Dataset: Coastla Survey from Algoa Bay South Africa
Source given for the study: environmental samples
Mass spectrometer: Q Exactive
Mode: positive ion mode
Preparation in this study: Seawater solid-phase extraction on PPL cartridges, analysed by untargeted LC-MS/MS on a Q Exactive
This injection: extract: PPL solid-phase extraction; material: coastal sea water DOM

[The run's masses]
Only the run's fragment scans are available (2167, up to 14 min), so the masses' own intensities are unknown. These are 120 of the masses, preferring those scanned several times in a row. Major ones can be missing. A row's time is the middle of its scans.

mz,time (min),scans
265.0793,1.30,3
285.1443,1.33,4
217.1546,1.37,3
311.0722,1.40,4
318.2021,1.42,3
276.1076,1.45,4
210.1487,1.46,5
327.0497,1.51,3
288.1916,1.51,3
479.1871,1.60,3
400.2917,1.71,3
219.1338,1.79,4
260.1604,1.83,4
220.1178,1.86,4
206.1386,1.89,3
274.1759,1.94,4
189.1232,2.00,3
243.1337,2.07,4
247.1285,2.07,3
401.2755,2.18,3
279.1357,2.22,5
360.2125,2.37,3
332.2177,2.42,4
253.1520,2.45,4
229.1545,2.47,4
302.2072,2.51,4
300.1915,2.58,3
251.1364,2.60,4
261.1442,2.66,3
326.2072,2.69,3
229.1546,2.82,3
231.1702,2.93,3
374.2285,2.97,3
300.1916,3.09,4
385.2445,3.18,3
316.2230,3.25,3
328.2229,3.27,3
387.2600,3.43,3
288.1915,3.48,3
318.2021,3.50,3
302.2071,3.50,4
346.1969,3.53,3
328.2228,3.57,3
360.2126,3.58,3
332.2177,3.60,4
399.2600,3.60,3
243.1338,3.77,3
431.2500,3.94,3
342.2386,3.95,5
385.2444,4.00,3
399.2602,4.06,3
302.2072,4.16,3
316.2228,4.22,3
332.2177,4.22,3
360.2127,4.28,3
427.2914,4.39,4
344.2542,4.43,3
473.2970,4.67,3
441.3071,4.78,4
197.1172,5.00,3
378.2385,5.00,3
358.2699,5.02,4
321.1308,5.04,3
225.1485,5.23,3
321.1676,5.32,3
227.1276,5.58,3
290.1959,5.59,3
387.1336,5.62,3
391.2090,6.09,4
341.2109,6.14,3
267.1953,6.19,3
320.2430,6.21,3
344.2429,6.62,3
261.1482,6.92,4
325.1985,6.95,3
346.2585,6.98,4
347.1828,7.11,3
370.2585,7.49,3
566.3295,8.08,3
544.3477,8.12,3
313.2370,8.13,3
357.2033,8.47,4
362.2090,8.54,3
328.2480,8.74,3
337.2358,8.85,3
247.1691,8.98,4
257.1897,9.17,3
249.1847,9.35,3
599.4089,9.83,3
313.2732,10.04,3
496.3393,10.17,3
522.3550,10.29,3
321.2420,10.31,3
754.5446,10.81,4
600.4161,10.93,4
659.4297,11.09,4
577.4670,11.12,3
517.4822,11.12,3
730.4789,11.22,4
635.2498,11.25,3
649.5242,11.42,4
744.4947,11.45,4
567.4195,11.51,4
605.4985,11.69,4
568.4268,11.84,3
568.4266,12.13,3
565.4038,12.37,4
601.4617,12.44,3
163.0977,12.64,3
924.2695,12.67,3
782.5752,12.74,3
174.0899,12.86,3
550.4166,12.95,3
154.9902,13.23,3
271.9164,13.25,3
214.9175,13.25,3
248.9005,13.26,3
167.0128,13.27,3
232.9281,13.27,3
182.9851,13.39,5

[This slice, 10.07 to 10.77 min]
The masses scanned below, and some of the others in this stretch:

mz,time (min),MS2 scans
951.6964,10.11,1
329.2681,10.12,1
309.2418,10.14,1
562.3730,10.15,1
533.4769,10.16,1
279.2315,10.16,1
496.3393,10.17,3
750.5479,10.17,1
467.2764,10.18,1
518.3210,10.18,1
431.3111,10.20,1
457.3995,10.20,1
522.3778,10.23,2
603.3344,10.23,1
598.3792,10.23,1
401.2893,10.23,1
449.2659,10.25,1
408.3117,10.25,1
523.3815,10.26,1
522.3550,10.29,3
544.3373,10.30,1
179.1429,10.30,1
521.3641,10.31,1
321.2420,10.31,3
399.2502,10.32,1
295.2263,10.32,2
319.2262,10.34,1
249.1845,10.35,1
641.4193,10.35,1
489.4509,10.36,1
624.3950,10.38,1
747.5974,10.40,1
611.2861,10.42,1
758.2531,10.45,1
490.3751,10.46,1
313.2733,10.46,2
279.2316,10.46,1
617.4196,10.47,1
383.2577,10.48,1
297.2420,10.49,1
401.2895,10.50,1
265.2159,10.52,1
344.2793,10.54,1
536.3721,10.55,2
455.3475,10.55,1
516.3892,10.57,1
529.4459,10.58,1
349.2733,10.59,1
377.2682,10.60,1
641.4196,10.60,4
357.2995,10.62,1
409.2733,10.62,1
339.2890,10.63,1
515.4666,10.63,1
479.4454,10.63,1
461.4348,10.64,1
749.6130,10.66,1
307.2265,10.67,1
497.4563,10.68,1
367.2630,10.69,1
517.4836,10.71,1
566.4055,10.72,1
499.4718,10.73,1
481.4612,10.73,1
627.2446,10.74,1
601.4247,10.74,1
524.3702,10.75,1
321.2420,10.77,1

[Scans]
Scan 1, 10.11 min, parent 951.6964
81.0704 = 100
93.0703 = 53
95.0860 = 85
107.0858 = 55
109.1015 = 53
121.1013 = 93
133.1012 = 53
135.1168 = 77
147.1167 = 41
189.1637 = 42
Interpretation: By mass alone: 147.1167 C11H15+, 135.1168 C10H15+, 133.1012 C10H13+, 109.1015 C8H13+, 107.0858 C8H11+, 95.0860 C7H11+, 93.0703 C7H9+, 81.0704 C6H9+.

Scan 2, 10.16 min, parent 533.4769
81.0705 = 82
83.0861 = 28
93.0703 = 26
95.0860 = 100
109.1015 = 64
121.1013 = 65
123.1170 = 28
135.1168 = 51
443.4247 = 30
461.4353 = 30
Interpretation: Ion C31H65O6+, likely [M+H]+ of C31H64O6; structure open.
Annotated peaks: 81.0705 C6H9+ | 83.0861 C6H11+ | 93.0703 C7H9+ | 95.0860 C7H11+ | 109.1015 C8H13+ | 123.1170 C9H15+ | 135.1168 C10H15+ | 443.4247 C31H55O+ | 461.4353 C31H57O2+

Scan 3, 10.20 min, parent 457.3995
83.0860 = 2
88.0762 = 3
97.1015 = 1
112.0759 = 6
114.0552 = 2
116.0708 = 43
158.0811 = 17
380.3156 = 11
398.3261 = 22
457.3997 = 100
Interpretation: Ion formula C26H53N2O4+; adduct and structure open.
Annotated peaks: 88.0762 C4H10NO+ | 112.0759 C6H10NO+ | 116.0708 C5H10NO2+ | 158.0811 C7H12NO3+ | 380.3156 C23H42NO3+ | 398.3261 C23H44NO4+ (C3H9N lost) | 457.3997 C26H53N2O4+ (precursor)

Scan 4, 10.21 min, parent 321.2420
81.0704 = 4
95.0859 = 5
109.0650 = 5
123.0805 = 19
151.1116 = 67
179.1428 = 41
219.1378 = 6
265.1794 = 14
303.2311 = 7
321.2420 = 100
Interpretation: Ion formula C20H33O3+; adduct and structure open.
Annotated peaks: 81.0704 C6H9+ | 95.0859 C7H11+ | 109.0650 C7H9O+ | 123.0805 C8H11O+ (C12H22O2 lost) | 151.1116 C10H15O+ (C10H18O2 lost) | 179.1428 C12H19O+ (C8H14O2 lost) | 219.1378 C14H19O2+ (C6H14O lost) | 265.1794 C16H25O3+ (C4H8 lost) | 321.2420 C20H33O3+ (precursor)

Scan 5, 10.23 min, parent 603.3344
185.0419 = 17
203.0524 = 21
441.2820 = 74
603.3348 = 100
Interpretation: Ion C28H52NaO12+, likely [M+Na]+ of C28H52O12; structure open.
Annotated peaks: 185.0419 C6H10NaO5+ | 203.0524 C6H12NaO6+ | 441.2820 C22H42NaO7+ (C6H10O5 lost) | 603.3348 C28H52NaO12+ (precursor)

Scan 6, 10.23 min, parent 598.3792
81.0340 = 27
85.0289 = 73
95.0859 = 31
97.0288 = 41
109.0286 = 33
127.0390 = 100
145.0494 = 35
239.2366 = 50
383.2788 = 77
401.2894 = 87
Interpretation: Elutes with scan 5, and the two masses fit one molecule, C28H52O12, as [M+Na]+ there and [M+NH4]+ here. So this ion is probably C28H56NO12+.
Annotated peaks: 81.0340 C5H5O+ | 85.0289 C4H5O2+ | 95.0859 C7H11+ | 97.0288 C5H5O2+ | 109.0286 C6H5O2+ | 127.0390 C6H7O3+ | 145.0494 C6H9O4+ | 239.2366 C16H31O+ | 401.2894 C22H41O6+ (C6H15NO6 lost)

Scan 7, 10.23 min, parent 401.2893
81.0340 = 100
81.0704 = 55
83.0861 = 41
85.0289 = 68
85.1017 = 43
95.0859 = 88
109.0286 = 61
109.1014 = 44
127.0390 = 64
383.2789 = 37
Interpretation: Ion formula C22H41O6+; adduct and structure open.
Annotated peaks: 81.0340 C5H5O+ | 81.0704 C6H9+ | 83.0861 C6H11+ | 85.0289 C4H5O2+ | 85.1017 C6H13+ | 95.0859 C7H11+ | 109.0286 C6H5O2+ | 109.1014 C8H13+ | 127.0390 C6H7O3+ | 383.2789 C22H39O5+ (H2O lost)

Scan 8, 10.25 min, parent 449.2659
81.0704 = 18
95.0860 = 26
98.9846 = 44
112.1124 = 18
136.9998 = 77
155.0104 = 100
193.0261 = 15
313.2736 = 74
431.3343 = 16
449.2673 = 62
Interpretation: Ion formula probably C22H42O7P+. Another ion of the same compound would help confirm this.
Annotated peaks: 81.0704 C6H9+ | 95.0860 C7H11+ | 98.9846 H4O4P+ | 136.9998 C3H6O4P+ | 155.0104 C3H8O5P+ | 193.0261 C6H10O5P+ | 313.2736 C19H37O3+ (C3H5O4P lost) | 449.2673 C22H42O7P+ (precursor)

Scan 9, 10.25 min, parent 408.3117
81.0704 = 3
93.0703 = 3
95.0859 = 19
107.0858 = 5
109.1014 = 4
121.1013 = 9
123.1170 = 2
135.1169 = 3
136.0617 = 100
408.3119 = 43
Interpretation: Ion C25H38N5+, likely [M+H]+ of C25H37N5; structure open.
Annotated peaks: 95.0859 C7H11+ | 107.0858 C8H11+ | 109.1014 C8H13+ | 136.0617 C5H6N5+ | 408.3119 C25H38N5+ (precursor)
Structure candidates for C25H37N5 [M+H]+, most likely first: C=C1CCC2C(C)(C)CCCC2(C)C1CCC(C)=CCn1cnc2ncnc(N)c21 (in silico), p=0.07 | CC(C)=CCCC(C)=CCCC(C)=CCCC(C)=CCn1cnc2ncnc(N)c21, p=0.05 | CC(=CCn1cnc2ncnc(N)c21)CCC1(C)C(C)CCC2(C)C(C)=CCCC21 (in silico), p=0.04 | CC(=CCn1cnc2ncnc(N)c21)CCC1(C)C2=CCCC(C)(C)C2CCC1C (in silico), p=0.03 | other, p=0.81

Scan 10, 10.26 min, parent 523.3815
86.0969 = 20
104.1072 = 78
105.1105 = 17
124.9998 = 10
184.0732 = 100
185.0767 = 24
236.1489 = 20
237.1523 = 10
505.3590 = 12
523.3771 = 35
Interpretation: By mass alone: 104.1072 C5H14NO+, 86.0969 C5H12N+.

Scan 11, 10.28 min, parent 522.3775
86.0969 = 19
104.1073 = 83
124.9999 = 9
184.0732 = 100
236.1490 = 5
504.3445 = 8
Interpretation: By mass alone: 104.1073 C5H14NO+, 86.0969 C5H12N+.

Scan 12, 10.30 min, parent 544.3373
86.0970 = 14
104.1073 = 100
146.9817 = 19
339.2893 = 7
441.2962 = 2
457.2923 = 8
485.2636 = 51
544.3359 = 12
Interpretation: [M+Na]+ of LPC 18:1, C26H52NO7P; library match, given at the level the spectrum supports.
Annotated peaks: 86.0970 C5H12N+ | 104.1073 C5H14NO+ | 146.9817 C2H5NaO4P+ | 339.2893 C21H39O3+ | 485.2636 C23H43NaO7P+ (C3H9N lost) | 544.3359 C26H52NNaO7P+ (precursor)

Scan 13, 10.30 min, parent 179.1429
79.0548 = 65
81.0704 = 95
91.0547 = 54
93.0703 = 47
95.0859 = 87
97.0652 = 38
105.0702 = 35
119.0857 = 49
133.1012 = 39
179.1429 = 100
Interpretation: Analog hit: Perillaldehyde | C=C(C)C1CC=C(C=O)CC1 | [M+H]+ | delta +28.0313 | +C2H4. 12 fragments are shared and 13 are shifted. That gives C12H18O ([M+H]+). The formula is firmer than the structure.
Annotated peaks: 79.0548 C6H7+ (C6H12O lost) | 81.0704 C6H9+ (C6H10O lost) | 91.0547 C7H7+ (C5H12O lost) | 93.0703 C7H9+ (C5H10O lost) | 95.0859 C7H11+ (C5H8O lost) | 97.0652 C6H9O+ (C6H10 lost) | 105.0702 C8H9+ (C4H10O lost) | 119.0857 C9H11+ (C3H8O lost) | 133.1012 C10H13+ (C2H6O lost) | 179.1429 C12H19O+ (precursor)

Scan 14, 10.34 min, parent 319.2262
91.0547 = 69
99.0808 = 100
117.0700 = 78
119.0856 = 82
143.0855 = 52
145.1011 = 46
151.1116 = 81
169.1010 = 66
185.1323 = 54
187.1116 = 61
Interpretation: Ion formula C20H31O3+; adduct and structure open.
Annotated peaks: 91.0547 C7H7+ | 99.0808 C6H11O+ | 117.0700 C9H9+ | 119.0856 C9H11+ | 143.0855 C11H11+ (C9H20O3 lost) | 145.1011 C11H13+ (C9H18O3 lost) | 151.1116 C10H15O+ (C10H16O2 lost) | 169.1010 C13H13+ | 185.1323 C14H17+ (C6H14O3 lost) | 187.1116 C13H15O+ (C7H16O2 lost)

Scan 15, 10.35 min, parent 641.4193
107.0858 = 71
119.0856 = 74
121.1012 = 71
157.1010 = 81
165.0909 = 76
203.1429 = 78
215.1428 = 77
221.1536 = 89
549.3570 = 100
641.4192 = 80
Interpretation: Ion formula C42H57O5+; adduct and structure open.
Annotated peaks: 107.0858 C8H11+ | 119.0856 C9H11+ | 157.1010 C12H13+ | 165.0909 C10H13O2+ | 203.1429 C14H19O+ | 215.1428 C15H19O+ | 221.1536 C14H21O2+ | 549.3570 C35H49O5+ (C7H8 lost) | 641.4192 C42H57O5+ (precursor)
Structure candidates for C42H58O6 [M+H-H2O]+, most likely first: Fucoxanthin, CC(=O)OC1CC(C)(C)C(=C=CC(C)=CC=CC(C)=CC=CC=C(C)C=CC=C(C)C(=O)CC23OC2(C)CC(O)CC3(C)C)C(C)(O)C1, p=0.23 | other, p=0.77

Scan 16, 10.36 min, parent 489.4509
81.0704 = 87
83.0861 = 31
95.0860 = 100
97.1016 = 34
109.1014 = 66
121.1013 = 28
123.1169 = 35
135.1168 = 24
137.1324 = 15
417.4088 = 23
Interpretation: Ion C29H61O5+, likely [M+H]+ of C29H60O5; structure open. Class: Fatty Acyls.
Annotated peaks: 81.0704 C6H9+ | 83.0861 C6H11+ | 95.0860 C7H11+ | 97.1016 C7H13+ | 109.1014 C8H13+ | 123.1169 C9H15+ | 135.1168 C10H15+ | 137.1324 C10H17+ | 417.4088 C29H53O+

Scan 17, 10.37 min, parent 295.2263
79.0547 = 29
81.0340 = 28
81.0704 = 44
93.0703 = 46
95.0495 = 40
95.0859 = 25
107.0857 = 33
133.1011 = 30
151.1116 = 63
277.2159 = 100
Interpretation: A weak lead: FA 18:3;O, C18H30O3, [M+H]+.
Annotated peaks: 79.0547 C6H7+ | 81.0340 C5H5O+ | 81.0704 C6H9+ | 93.0703 C7H9+ | 95.0495 C6H7O+ | 95.0859 C7H11+ | 107.0857 C8H11+ (C10H20O3 lost) | 133.1011 C10H13+ (C8H18O3 lost) | 151.1116 C10H15O+ (C8H16O2 lost) | 277.2159 C18H29O2+ (H2O lost)

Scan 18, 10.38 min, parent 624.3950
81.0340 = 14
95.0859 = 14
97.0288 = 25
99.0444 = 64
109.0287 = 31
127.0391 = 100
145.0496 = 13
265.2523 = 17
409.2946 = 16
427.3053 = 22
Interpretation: Tentatively CCCCCCCCC=CCCCCCCCC(=O)OCC1OC(OC2OC(CO)C(O)C(O)C2O)C(O)C(O)C1O or a related isomer (C30H54O12, [M+NH4]+).
Annotated peaks: 81.0340 C5H5O+ | 95.0859 C7H11+ | 97.0288 C5H5O2+ | 99.0444 C5H7O2+ | 109.0287 C6H5O2+ | 127.0391 C6H7O3+ | 145.0496 C6H9O4+ | 265.2523 C18H33O+ | 427.3053 C24H43O6+ (C6H15NO6 lost)

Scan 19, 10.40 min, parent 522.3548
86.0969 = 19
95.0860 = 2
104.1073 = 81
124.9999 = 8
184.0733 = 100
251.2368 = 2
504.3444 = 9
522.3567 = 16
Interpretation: Comes out with scan 12, and together they fit one molecule, C26H52NO7P, as [M+Na]+ there and [M+H]+ here. [M+H]+ of LPC 18:1, C26H52NO7P (rule-based lipid annotation).
Annotated peaks: 86.0969 C5H12N+ | 104.1073 C5H14NO+ | 124.9999 C2H6O4P+ | 184.0733 C5H15NO4P+ | 504.3444 C26H51NO6P+ (H2O lost) | 522.3567 C26H53NO7P+ (precursor)

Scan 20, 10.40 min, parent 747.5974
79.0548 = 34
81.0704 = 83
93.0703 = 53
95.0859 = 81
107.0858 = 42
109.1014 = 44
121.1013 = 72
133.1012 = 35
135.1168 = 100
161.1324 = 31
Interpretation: Tentative formulas, best first: C42H83O10+, score 0.88. The first would be C42H82O10 as [M+H]+. If C42H83O10+: assigned product ions: 161.1324 C12H17+, 135.1168 C10H15+, 133.1012 C10H13+, 109.1014 C8H13+, 107.0858 C8H11+, 95.0859 C7H11+, 93.0703 C7H9+, 81.0704 C6H9+, 79.0548 C6H7+.

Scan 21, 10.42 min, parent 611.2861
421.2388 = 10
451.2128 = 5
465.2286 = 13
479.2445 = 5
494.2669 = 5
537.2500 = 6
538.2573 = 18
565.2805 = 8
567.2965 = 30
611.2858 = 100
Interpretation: Ion C35H39N4O6+, likely [M+H]+ of C35H38N4O6; structure open. Class: Tetrapyrroles and derivatives.
Annotated peaks: 465.2286 C29H29N4O2+ (C6H10O4 lost) | 479.2445 C30H31N4O2+ (C5H8O4 lost) | 537.2500 C32H33N4O4+ (C3H6O2 lost) | 538.2573 C32H34N4O4+• | 565.2805 C34H37N4O4+ (CH2O2 lost) | 567.2965 C34H39N4O4+ (CO2 lost) | 611.2858 C35H39N4O6+ (precursor)
Structure candidates for C35H38N4O6 [M+H]+, most likely first: CCC1=C(C)C2=NC1=CC1=NC(=C(CC(=O)OC)C3=NC(=CC4=NC(=C2)C(CC)=C4C)C(C)C3CCC(=O)O)C(C(=O)O)=C1C (in silico), p=0.06 | CCC1c2cc3[nH]c4c(c3C)C(=O)C(C(=O)O)c4c3nc(cc4[nH]c(cc(n2)C1C)c(C(C)=O)c4C)C(C)C3CCC(=O)OC, p=0.06 | other, p=0.88

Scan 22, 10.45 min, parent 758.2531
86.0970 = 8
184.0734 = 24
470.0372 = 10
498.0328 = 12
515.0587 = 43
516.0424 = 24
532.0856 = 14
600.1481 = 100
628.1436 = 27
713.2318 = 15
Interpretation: Neutral losses: CH3NO to 713.2318. By mass alone: 86.0970 C5H12N+.

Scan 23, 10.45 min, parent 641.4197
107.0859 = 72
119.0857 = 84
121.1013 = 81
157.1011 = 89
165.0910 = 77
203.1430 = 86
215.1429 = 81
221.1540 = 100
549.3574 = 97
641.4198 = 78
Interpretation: Ion formula C42H57O5+; adduct and structure open. Class: Prenol lipids.
Annotated peaks: 107.0859 C8H11+ | 119.0857 C9H11+ | 157.1011 C12H13+ | 165.0910 C10H13O2+ | 203.1430 C14H19O+ | 215.1429 C15H19O+ | 221.1540 C14H21O2+ | 549.3574 C35H49O5+ (C7H8 lost) | 641.4198 C42H57O5+ (precursor)
Structure candidates for C42H58O6 [M+H-H2O]+, most likely first: Fucoxanthin, CC(=O)OC1CC(C)(C)C(=C=CC(C)=CC=CC(C)=CC=CC=C(C)C=CC=C(C)C(=O)CC23OC2(C)CC(O)CC3(C)C)C(C)(O)C1, p=0.23 | other, p=0.77

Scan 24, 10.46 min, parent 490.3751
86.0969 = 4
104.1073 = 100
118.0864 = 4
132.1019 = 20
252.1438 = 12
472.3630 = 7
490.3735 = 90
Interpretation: Likely LDGCC 16:0, CCCCCCCCCCCCCCCC(=O)OCC(O)COC(OCC[N+](C)(C)C)C(=O)[O-] or a close isomer (C26H51NO7, [M+H]+).
Annotated peaks: 104.1073 C5H14NO+ | 132.1019 C6H14NO2+ | 252.1438 C10H22NO6+ | 472.3630 C26H50NO6+ (H2O lost) | 490.3735 C26H52NO7+ (precursor)
Structure candidates for C26H51NO7 [M+H]+, most likely first: LDGCC 16:0, CCCCCCCCCCCCCCCC(=O)OCC(O)COC(OCC[N+](C)(C)C)C(=O)[O-], p=0.36 | other, p=0.64

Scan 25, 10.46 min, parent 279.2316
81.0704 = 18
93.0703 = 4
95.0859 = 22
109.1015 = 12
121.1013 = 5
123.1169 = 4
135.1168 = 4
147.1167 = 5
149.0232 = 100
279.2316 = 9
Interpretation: Ion formula C18H31O2+; adduct and structure open. Some main peaks are unassigned, so the spectrum may be mixed.

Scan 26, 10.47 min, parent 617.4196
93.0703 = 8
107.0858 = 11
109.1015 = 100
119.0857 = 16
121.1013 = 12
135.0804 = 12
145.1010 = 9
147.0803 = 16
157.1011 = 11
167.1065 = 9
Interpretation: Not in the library, but it fragments like Fucoxanthin (CC(=O)OC1CC(C)(C)C(=C=CC(C)=CC=CC(C)=CC=CC=C(C)C=CC=C(C)C(=O)CC23OC2(C)CC(O)CC3(C)C)C(C)(O)C1) offset by -42.0106 = -C2H2O. 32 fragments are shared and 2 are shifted. That gives C40H56O5 ([M+H]+). Suggests an acetyl group removed. The formula is firmer than the structure.
Annotated peaks: 93.0703 C7H9+ | 107.0858 C8H11+ | 109.1015 C8H13+ | 119.0857 C9H11+ | 135.0804 C9H11O+ | 145.1010 C11H13+ | 147.0803 C10H11O+ | 157.1011 C12H13+

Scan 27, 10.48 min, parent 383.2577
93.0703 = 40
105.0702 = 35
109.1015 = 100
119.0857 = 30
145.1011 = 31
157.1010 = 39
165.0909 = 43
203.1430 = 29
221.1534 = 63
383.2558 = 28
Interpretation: Ion formula C25H35O3+; adduct and structure open.
Annotated peaks: 93.0703 C7H9+ | 105.0702 C8H9+ | 109.1015 C8H13+ | 119.0857 C9H11+ | 145.1011 C11H13+ | 157.1010 C12H13+ | 165.0909 C10H13O2+ | 203.1430 C14H19O+ (C11H16O2 lost) | 221.1534 C14H21O2+ (C11H14O lost) | 383.2558 C25H35O3+ (precursor)

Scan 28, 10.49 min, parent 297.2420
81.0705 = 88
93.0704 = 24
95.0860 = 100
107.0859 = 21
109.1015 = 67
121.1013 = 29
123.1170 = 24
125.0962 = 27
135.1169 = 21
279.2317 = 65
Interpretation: Ion formula C18H33O3+; adduct and structure open.
Annotated peaks: 81.0705 C6H9+ | 93.0704 C7H9+ | 95.0860 C7H11+ | 107.0859 C8H11+ (C10H22O3 lost) | 109.1015 C8H13+ (C10H20O3 lost) | 123.1170 C9H15+ (C9H18O3 lost) | 125.0962 C8H13O+ (C10H20O2 lost) | 135.1169 C10H15+ (C8H18O3 lost) | 279.2317 C18H31O2+ (H2O lost)

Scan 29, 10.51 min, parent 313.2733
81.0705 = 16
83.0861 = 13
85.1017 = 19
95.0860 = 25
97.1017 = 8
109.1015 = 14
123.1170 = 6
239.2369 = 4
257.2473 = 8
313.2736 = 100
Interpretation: Probably MG 16:0, C19H38O4, as [M+H-H2O]+.
Annotated peaks: 81.0705 C6H9+ | 83.0861 C6H11+ | 85.1017 C6H13+ | 95.0860 C7H11+ | 97.1017 C7H13+ | 109.1015 C8H13+ | 123.1170 C9H15+ (C10H22O3 lost) | 239.2369 C16H31O+ (C3H6O2 lost) | 257.2473 C16H33O2+ (C3H4O lost) | 313.2736 C19H37O3+ (precursor)

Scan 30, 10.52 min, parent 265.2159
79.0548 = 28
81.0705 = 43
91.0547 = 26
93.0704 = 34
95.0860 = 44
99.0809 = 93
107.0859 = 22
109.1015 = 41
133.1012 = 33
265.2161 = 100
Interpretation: Ion formula C17H29O2+; adduct and structure open.
Annotated peaks: 79.0548 C6H7+ (C11H22O2 lost) | 81.0705 C6H9+ (C11H20O2 lost) | 91.0547 C7H7+ (C10H22O2 lost) | 93.0704 C7H9+ (C10H20O2 lost) | 95.0860 C7H11+ (C10H18O2 lost) | 99.0809 C6H11O+ (C11H18O lost) | 107.0859 C8H11+ (C9H18O2 lost) | 109.1015 C8H13+ (C9H16O2 lost) | 133.1012 C10H13+ (C7H16O2 lost) | 265.2161 C17H29O2+ (precursor)

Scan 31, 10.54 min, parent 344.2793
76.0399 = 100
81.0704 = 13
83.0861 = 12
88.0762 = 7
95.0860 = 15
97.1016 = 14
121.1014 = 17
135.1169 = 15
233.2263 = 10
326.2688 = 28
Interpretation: Ion formula C19H38NO4+; adduct and structure open.
Annotated peaks: 76.0399 C2H6NO2+ | 81.0704 C6H9+ | 83.0861 C6H11+ | 88.0762 C4H10NO+ | 95.0860 C7H11+ | 97.1016 C7H13+ | 135.1169 C10H15+ | 233.2263 C17H29+ | 326.2688 C19H36NO3+ (H2O lost)

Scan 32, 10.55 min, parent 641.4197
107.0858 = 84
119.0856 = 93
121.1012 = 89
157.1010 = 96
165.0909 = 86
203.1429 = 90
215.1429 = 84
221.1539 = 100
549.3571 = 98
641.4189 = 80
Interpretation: Ion formula C42H57O5+; adduct and structure open.
Annotated peaks: 107.0858 C8H11+ | 119.0856 C9H11+ | 157.1010 C12H13+ | 165.0909 C10H13O2+ | 203.1429 C14H19O+ | 215.1429 C15H19O+ | 221.1539 C14H21O2+ | 549.3571 C35H49O5+ (C7H8 lost) | 641.4189 C42H57O5+ (precursor)
Structure candidates for C42H58O6 [M+H-H2O]+, most likely first: Fucoxanthin, CC(=O)OC1CC(C)(C)C(=C=CC(C)=CC=CC(C)=CC=CC=C(C)C=CC=C(C)C(=O)CC23OC2(C)CC(O)CC3(C)C)C(C)(O)C1, p=0.23 | other, p=0.77

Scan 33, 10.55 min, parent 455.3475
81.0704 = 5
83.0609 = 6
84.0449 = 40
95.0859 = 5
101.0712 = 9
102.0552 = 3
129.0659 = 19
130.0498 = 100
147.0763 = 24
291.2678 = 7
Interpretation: Ion C25H47N2O5+, likely [M+H]+ of C25H46N2O5; structure open.
Annotated peaks: 81.0704 C6H9+ | 83.0609 C4H7N2+ | 84.0449 C4H6NO+ | 95.0859 C7H11+ | 101.0712 C4H9N2O+ | 129.0659 C5H9N2O2+ | 130.0498 C5H8NO3+ | 147.0763 C5H11N2O3+ | 291.2678 C20H35O+ (C5H12N2O4 lost)

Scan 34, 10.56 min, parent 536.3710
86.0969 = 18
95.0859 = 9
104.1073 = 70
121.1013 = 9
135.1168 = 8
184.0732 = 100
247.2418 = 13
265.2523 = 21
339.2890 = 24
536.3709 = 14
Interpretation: LPC 19:1, C27H54NO7P, [M+H]+; lysophosphatidylcholine by its class-specific fragments.
Annotated peaks: 86.0969 C5H12N+ | 95.0859 C7H11+ | 104.1073 C5H14NO+ | 135.1168 C10H15+ | 184.0732 C5H15NO4P+ | 247.2418 C18H31+ | 265.2523 C18H33O+ | 339.2890 C21H39O3+ (C6H16NO4P lost) | 536.3709 C27H55NO7P+ (precursor)

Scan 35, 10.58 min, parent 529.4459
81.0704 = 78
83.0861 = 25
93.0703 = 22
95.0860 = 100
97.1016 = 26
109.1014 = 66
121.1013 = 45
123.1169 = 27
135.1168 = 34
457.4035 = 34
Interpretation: C31H61O6+ fits the precursor's mass; [M+H]+ of C31H60O6. Structure not assigned.
Annotated peaks: 81.0704 C6H9+ | 83.0861 C6H11+ | 93.0703 C7H9+ | 95.0860 C7H11+ | 97.1016 C7H13+ | 109.1014 C8H13+ | 123.1169 C9H15+ | 135.1168 C10H15+ | 457.4035 C31H53O2+

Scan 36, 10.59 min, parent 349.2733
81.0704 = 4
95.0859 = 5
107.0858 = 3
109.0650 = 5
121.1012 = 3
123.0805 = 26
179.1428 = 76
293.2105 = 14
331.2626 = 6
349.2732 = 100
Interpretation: Ion formula C22H37O3+; adduct and structure open.
Annotated peaks: 81.0704 C6H9+ | 95.0859 C7H11+ | 107.0858 C8H11+ | 109.0650 C7H9O+ | 123.0805 C8H11O+ | 179.1428 C12H19O+ (C10H18O2 lost) | 293.2105 C18H29O3+ (C4H8 lost) | 331.2626 C22H35O2+ (H2O lost) | 349.2732 C22H37O3+ (precursor)

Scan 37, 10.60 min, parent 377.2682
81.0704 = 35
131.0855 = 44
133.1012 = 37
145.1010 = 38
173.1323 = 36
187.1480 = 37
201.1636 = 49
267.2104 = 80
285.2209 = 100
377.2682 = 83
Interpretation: Ion formula C23H37O4+; adduct and structure open.
Annotated peaks: 81.0704 C6H9+ | 131.0855 C10H11+ | 133.1012 C10H13+ | 145.1010 C11H13+ | 173.1323 C13H17+ | 187.1480 C14H19+ (C9H18O4 lost) | 201.1636 C15H21+ (C8H16O4 lost) | 267.2104 C20H27+ | 285.2209 C20H29O+ (C3H8O3 lost) | 377.2682 C23H37O4+ (precursor)

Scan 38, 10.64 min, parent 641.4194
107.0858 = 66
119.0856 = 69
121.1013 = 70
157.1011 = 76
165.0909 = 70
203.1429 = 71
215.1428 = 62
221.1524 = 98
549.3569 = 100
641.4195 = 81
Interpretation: Ion formula C42H57O5+; adduct and structure open.
Annotated peaks: 107.0858 C8H11+ | 119.0856 C9H11+ | 157.1011 C12H13+ | 165.0909 C10H13O2+ | 203.1429 C14H19O+ | 215.1428 C15H19O+ | 549.3569 C35H49O5+ (C7H8 lost) | 641.4195 C42H57O5+ (precursor)
Structure candidates for C42H58O6 [M+H-H2O]+, most likely first: Fucoxanthin, CC(=O)OC1CC(C)(C)C(=C=CC(C)=CC=CC(C)=CC=CC=C(C)C=CC=C(C)C(=O)CC23OC2(C)CC(O)CC3(C)C)C(C)(O)C1, p=0.23 | other, p=0.77

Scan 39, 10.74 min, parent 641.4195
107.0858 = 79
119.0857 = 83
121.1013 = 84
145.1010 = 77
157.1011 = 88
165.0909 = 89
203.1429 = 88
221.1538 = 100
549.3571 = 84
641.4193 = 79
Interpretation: Ion formula C42H57O5+; adduct and structure open. Class: Prenol lipids.
Annotated peaks: 107.0858 C8H11+ | 119.0857 C9H11+ | 145.1010 C11H13+ | 157.1011 C12H13+ | 165.0909 C10H13O2+ | 203.1429 C14H19O+ | 221.1538 C14H21O2+ | 549.3571 C35H49O5+ (C7H8 lost) | 641.4193 C42H57O5+ (precursor)
Structure candidates for C42H58O6 [M+H-H2O]+, most likely first: Fucoxanthin, CC(=O)OC1CC(C)(C)C(=C=CC(C)=CC=CC(C)=CC=CC=C(C)C=CC=C(C)C(=O)CC23OC2(C)CC(O)CC3(C)C)C(C)(O)C1, p=0.23 | other, p=0.77

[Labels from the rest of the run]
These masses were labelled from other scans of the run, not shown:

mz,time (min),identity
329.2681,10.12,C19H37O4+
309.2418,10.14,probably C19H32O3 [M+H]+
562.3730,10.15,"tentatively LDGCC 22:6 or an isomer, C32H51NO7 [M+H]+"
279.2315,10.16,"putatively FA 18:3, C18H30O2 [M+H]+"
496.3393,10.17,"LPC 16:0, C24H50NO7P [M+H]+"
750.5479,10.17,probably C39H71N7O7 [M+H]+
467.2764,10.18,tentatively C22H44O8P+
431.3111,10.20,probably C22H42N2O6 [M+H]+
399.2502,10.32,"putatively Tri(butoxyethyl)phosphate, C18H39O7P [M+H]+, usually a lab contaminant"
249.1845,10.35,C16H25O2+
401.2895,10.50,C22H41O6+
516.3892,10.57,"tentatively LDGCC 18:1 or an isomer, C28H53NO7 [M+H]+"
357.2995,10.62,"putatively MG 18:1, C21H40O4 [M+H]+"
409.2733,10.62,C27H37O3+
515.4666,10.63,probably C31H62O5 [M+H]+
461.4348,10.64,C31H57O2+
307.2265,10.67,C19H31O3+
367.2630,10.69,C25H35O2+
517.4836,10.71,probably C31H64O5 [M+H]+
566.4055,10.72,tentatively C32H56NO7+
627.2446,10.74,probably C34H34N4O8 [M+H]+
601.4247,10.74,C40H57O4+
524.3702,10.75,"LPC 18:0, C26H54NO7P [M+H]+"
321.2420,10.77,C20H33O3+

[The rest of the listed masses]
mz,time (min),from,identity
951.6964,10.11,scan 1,not assigned
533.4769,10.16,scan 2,probably C31H64O6 [M+H]+
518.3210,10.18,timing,probably [M+Na]+ of the molecule that gives 496.3393 (LPC 16:0)
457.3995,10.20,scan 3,C26H53N2O4+
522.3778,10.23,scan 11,not assigned
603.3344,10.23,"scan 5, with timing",probably [M+Na]+ of the molecule that gives 598.3792 (C28H52O12)
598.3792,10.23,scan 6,probably C28H52O12 [M+NH4]+
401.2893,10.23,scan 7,C22H41O6+
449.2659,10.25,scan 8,tentatively C22H42O7P+
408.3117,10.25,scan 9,probably C25H37N5 [M+H]+
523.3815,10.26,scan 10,not assigned
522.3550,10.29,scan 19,"LPC 18:1, C26H52NO7P [M+H]+"
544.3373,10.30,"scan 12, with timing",probably [M+Na]+ of the molecule that gives 522.3550 (LPC 18:1)
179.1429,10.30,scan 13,probably C12H18O [M+H]+
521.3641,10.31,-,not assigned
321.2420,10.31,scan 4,C20H33O3+
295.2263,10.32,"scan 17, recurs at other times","tentatively FA 18:3;O, C18H30O3 [M+H]+ (perhaps background, or a peak's tail)"
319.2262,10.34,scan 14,C20H31O3+
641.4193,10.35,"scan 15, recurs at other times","C42H57O5+ (perhaps background, or a peak's tail)"
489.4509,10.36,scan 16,probably C29H60O5 [M+H]+
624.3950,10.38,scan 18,"tentatively CCCCCCCCC=CCCCCCCCC(=O)OCC1OC(OC2OC(CO)C(O)C(O)C2O)C(O)C(O)C1O or an isomer, C30H54O12 [M+NH4]+"
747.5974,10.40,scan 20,not assigned
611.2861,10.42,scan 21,probably C35H38N4O6 [M+H]+
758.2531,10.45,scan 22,not assigned
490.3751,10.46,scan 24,"likely LDGCC 16:0 or an isomer, C26H51NO7 [M+H]+"
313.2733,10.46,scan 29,"likely MG 16:0, C19H38O4 [M+H-H2O]+"
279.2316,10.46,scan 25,probably C18H31O2+ (the spectrum may be mixed)
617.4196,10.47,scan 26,probably C40H56O5 [M+H]+
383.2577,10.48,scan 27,C25H35O3+
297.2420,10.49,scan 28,C18H33O3+
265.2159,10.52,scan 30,C17H29O2+
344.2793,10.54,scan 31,C19H38NO4+
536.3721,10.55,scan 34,"LPC 19:1, C27H54NO7P [M+H]+"
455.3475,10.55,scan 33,probably C25H46N2O5 [M+H]+
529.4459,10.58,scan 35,probably C31H60O6 [M+H]+
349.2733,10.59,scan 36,C22H37O3+
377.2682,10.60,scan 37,C23H37O4+
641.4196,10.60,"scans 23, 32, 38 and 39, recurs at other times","C42H57O5+ (perhaps background, or a peak's tail)"
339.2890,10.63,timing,probably [M+H-H2O]+ of the molecule that gives 357.2995 (putatively MG 18:1)
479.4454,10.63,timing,probably [M+H-2H2O]+ of the molecule that gives 515.4666 (C31H62O5)
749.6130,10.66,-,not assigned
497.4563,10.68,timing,probably [M+H-H2O]+ of the molecule that gives 515.4666 (C31H62O5)
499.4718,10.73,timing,probably [M+H-H2O]+ of the molecule that gives 517.4836 (C31H64O5)
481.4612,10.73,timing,probably [M+H-2H2O]+ of the molecule that gives 517.4836 (C31H64O5)

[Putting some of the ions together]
- At 10.17 min, 2 masses probably come from one molecule, LPC 16:0 (C24H50NO7P): 496.3393 [M+H]+ and 518.3210 [M+Na]+.
- At 10.23 min, 2 masses probably come from one molecule, C28H52O12: 598.3792 [M+NH4]+ and 603.3344 [M+Na]+.
- At 10.29 min, 2 masses probably come from one molecule, LPC 18:1 (C26H52NO7P): 522.3550 [M+H]+ and 544.3373 [M+Na]+.
- At 10.62 min, 2 masses probably come from one molecule, putatively MG 18:1 (C21H40O4): 357.2995 [M+H]+ and 339.2890 [M+H-H2O]+.
- At 10.63 min, 3 masses probably come from one molecule, C31H62O5: 515.4666 [M+H]+, 497.4563 [M+H-H2O]+ and 479.4454 [M+H-2H2O]+.
- At 10.71 min, 3 masses probably come from one molecule, C31H64O5: 517.4836 [M+H]+, 499.4718 [M+H-H2O]+ and 481.4612 [M+H-2H2O]+.